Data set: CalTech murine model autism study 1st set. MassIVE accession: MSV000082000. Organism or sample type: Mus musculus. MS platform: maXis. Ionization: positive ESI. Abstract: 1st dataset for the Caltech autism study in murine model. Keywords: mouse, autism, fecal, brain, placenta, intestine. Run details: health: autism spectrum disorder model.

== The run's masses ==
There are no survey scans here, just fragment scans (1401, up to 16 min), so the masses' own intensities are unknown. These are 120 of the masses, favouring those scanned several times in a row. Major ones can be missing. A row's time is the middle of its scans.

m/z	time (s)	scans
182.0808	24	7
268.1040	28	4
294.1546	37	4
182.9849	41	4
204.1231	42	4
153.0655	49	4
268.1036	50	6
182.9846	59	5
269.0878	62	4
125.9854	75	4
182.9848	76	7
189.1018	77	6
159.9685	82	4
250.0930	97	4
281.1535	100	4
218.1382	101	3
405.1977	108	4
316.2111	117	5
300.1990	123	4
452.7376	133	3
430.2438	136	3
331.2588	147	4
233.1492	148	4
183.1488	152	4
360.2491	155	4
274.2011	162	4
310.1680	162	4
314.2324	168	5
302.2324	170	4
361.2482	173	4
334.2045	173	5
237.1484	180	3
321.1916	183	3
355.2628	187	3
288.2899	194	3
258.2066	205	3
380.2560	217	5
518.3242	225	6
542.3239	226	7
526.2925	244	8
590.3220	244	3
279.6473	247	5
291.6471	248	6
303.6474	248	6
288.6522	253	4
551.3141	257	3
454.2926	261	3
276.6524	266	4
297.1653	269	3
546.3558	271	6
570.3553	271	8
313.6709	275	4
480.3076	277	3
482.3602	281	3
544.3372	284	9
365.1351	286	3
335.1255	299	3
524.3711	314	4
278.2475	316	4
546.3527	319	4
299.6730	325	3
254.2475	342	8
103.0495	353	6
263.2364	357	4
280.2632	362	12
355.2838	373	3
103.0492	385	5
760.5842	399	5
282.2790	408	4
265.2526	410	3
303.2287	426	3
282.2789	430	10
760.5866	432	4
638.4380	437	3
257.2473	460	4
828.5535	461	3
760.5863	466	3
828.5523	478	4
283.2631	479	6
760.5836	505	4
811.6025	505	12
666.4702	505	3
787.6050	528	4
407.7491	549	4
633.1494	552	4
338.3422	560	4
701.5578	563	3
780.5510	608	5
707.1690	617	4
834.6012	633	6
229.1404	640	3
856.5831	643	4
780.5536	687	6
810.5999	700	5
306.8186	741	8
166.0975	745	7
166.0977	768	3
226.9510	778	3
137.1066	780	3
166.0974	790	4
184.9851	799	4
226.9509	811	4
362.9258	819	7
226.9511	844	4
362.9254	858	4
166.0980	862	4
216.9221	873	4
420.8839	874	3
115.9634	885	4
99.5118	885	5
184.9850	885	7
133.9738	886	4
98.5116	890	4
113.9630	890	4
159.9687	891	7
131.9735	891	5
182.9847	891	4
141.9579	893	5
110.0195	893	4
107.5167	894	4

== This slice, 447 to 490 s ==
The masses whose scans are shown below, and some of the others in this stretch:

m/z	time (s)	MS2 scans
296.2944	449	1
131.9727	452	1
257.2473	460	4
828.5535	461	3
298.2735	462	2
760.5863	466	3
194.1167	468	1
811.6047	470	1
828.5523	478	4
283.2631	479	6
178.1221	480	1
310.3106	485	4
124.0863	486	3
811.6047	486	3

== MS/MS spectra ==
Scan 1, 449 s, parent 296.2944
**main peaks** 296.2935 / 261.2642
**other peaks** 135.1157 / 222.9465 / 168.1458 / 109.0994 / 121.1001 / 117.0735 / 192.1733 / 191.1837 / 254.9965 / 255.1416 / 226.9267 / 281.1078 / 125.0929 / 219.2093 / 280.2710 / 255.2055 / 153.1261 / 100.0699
Tentative composition C19H38NO+. A better scan would help confirm this.

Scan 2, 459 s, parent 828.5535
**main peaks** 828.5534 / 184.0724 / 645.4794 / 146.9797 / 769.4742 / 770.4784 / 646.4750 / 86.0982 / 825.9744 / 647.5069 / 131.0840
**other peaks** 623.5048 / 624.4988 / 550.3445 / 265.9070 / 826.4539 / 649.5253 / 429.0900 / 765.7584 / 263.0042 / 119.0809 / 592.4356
Tentatively the lipid PC 40:9 (C48H78NO8P, [M+H]+). Estimated probability 0.58.

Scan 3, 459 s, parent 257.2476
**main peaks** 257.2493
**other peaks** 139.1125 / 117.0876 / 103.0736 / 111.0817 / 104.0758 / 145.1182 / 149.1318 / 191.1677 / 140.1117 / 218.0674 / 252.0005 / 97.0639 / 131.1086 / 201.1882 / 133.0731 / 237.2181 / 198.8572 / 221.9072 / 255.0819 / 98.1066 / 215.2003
Losses from the precursor: C3H6 to 215.2003.

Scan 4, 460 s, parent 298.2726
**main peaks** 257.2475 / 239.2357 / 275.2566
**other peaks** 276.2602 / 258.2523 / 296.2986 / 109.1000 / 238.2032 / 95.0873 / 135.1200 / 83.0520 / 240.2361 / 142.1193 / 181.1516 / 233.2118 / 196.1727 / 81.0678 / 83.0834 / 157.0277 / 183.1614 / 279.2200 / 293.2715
Peaks explained: 257.2475 C16H33O2+, 239.2357 C16H31O+, 109.1000 C8H13+. Composition C18H36NO2+; not identified further. Estimated probability 0.95.

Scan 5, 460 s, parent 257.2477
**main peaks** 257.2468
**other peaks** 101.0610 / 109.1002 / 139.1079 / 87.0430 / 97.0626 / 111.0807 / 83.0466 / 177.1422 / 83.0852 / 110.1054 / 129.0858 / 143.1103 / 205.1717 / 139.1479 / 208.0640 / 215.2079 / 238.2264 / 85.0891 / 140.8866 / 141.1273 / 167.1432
Peaks explained: 111.0807 C7H11O+, 109.1002 C8H13+, 87.0430 C4H7O2+, 83.0852 C6H11+. Tentative composition C16H33O2+.

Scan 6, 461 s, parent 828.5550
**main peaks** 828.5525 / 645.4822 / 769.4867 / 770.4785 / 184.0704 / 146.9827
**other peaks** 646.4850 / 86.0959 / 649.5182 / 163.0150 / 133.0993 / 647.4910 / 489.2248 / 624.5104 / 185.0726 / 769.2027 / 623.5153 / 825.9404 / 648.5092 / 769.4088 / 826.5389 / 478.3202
Tentatively the lipid PC 38:6 (C46H80NO8P, [M+Na]+). This ion alone may not settle the call. Estimated probability 0.68.

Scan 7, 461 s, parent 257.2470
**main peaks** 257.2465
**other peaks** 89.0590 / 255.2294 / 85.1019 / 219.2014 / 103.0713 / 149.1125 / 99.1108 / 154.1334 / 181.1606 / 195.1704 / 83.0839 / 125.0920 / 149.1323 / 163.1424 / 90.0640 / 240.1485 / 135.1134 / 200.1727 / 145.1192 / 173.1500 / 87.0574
Likely formula C16H32O2 ([M+H]+, ion C16H33O2+).

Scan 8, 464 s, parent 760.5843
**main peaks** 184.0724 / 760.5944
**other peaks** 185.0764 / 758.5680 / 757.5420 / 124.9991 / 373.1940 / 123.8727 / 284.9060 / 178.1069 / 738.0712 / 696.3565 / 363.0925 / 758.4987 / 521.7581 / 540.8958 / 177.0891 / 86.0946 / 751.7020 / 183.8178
[M+H]+ of PC 34:1, C42H82NO8P (rule-based lipid annotation).

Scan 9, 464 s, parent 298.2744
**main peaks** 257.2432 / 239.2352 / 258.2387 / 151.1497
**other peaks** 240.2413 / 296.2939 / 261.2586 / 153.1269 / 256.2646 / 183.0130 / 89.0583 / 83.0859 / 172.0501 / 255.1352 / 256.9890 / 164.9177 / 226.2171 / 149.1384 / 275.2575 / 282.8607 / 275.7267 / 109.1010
Peaks explained: 239.2352 C16H31O+, 153.1269 C10H17O+, 83.0859 C6H11+. Tentative composition C18H36NO2+. Much of the strong signal is not assigned to this ion.

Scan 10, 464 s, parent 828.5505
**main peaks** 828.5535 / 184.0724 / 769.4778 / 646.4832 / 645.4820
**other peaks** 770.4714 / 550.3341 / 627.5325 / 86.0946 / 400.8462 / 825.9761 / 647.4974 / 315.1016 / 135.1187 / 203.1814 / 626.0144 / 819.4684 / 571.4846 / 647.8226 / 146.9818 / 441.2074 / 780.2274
Tentative composition C46H80NNaO8P+. Estimated probability 0.65.

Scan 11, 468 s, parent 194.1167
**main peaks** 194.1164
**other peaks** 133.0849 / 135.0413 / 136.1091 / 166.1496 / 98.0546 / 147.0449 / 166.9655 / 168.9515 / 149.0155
Tentative composition C11H16NO2+.

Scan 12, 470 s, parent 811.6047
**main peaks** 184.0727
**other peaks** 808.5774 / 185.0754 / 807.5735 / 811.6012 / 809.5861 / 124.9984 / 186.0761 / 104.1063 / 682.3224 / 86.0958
Likely the lipid PC 38:4 (C46H84NO8P, [M+H]+). What was isolated is the M+1 isotope of that ion. Estimated probability 0.87.

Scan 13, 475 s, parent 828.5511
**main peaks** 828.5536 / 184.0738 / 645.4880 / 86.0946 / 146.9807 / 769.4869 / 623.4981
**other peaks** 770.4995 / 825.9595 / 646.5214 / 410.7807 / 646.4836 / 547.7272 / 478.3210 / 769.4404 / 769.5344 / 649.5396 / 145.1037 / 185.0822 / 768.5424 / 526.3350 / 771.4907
Tentative composition C46H80NNaO8P+. A better scan would help confirm this.

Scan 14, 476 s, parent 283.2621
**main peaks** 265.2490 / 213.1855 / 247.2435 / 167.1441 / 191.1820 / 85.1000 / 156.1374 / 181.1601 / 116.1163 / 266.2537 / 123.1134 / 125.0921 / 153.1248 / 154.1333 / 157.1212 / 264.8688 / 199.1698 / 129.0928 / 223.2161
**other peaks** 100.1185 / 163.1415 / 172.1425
Fragment formulas: 213.1855 C13H25O2+, 85.1000 C6H13+. Composition C18H35O2+; not identified further.

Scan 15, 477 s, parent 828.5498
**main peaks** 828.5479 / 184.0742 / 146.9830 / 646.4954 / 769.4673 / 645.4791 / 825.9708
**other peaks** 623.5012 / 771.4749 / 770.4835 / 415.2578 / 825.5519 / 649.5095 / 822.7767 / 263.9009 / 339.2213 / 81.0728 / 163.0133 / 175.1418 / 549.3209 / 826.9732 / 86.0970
Tentative composition C46H80NNaO8P+. Estimated probability 0.75.

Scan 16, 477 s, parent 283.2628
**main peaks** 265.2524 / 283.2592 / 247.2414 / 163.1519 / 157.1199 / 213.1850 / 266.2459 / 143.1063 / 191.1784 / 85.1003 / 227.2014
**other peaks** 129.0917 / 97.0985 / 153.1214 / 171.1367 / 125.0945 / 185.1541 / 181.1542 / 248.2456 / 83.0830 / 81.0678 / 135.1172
Losses from the precursor: H2O to 265.2524, 2 H2O to 247.2414. Low-mass fragments fit 85.1003 C6H13+.

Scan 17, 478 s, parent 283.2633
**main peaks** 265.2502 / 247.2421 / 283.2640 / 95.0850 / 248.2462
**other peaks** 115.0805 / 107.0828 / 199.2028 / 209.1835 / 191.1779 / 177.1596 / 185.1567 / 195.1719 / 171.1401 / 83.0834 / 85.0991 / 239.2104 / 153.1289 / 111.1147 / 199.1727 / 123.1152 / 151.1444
Composition C18H35O2+; not identified further. A better scan would help confirm this.

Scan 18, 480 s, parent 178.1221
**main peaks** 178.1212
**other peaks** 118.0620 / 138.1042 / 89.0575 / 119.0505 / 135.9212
Tentative composition C11H16NO+.

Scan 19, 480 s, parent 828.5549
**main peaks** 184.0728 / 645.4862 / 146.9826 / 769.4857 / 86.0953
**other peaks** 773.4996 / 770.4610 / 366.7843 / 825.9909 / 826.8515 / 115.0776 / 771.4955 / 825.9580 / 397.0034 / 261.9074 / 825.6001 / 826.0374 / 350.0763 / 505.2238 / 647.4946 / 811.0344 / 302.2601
Tentative composition C46H80NNaO8P+. A better scan would help confirm this. Estimated probability 0.73.

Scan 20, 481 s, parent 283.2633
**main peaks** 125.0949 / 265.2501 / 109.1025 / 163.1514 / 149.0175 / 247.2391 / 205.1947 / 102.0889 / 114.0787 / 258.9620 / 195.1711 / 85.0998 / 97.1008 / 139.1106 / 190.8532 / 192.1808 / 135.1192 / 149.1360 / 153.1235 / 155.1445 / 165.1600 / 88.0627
Assigned product ions: 265.2501 C18H33O+, 247.2391 C18H31+, 125.0949 C8H13O+. Composition C18H35O2+; not identified further. Much of the strong signal is not assigned to this ion.

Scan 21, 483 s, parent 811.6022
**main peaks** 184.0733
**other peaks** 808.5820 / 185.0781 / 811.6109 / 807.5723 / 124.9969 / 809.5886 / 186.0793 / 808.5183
Likely the lipid PC 38:4 (C46H84NO8P, [M+H]+). What was isolated is the M+1 isotope of that ion. Estimated probability 0.88.

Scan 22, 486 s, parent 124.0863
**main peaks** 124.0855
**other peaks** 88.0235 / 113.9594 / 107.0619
Tentative composition C6H10N3+. A better scan would help confirm this.

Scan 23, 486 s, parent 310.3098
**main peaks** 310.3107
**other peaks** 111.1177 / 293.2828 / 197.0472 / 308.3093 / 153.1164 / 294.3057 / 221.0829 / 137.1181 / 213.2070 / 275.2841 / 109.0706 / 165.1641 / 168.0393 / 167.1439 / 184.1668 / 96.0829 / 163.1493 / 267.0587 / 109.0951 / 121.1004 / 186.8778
Tentative composition C20H40NO+.

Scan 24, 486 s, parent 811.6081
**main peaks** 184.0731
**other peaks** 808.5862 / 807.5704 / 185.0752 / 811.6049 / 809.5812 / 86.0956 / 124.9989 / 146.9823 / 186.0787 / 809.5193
Likely the lipid PC 38:4 (C46H84NO8P, [M+H]+). What was isolated is the M+1 isotope of that ion. Estimated probability 0.71.

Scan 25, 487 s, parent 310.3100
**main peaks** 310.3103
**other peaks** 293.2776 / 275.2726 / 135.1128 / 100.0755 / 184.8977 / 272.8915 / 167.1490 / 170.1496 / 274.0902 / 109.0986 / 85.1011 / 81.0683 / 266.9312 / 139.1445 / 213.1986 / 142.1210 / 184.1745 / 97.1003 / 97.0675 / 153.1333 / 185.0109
Assigned ions: 275.2726 C20H35+, 100.0755 C5H10NO+, 85.1011 C6H13+. Likely formula C20H39NO ([M+H]+, ion C20H40NO+).

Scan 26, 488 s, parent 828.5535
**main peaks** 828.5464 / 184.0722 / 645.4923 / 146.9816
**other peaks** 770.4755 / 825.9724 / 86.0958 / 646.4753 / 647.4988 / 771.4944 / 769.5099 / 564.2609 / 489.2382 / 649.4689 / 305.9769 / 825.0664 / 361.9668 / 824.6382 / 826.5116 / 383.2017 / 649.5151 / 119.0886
Likely the lipid PC 40:8;O (C48H80NO9P, [M+H-H2O]+). Estimated probability 0.75.

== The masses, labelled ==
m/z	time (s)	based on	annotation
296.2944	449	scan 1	tentatively C19H38NO+
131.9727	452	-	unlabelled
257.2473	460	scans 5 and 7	probably C16H32O2 [M+H]+
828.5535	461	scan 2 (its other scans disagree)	tentatively PC 40:9, C48H78NO8P [M+H]+
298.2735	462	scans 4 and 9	C18H36NO2+
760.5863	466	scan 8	PC 34:1, C42H82NO8P [M+H]+
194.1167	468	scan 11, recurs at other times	tentatively C11H16NO2+ (perhaps background, or a peak's tail)
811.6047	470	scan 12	perhaps an isotope peak of C46H85NO8P+
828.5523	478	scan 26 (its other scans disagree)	likely PC 40:8;O, C48H80NO9P [M+H-H2O]+
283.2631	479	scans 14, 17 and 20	probably C18H35O2+
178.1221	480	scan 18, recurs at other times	tentatively C11H16NO+ (perhaps background, or a peak's tail)
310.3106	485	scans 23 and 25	probably C20H39NO [M+H]+
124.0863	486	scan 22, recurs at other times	tentatively C6H10N3+ (perhaps background, or a peak's tail)
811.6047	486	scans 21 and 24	perhaps an isotope peak of C46H85NO8P+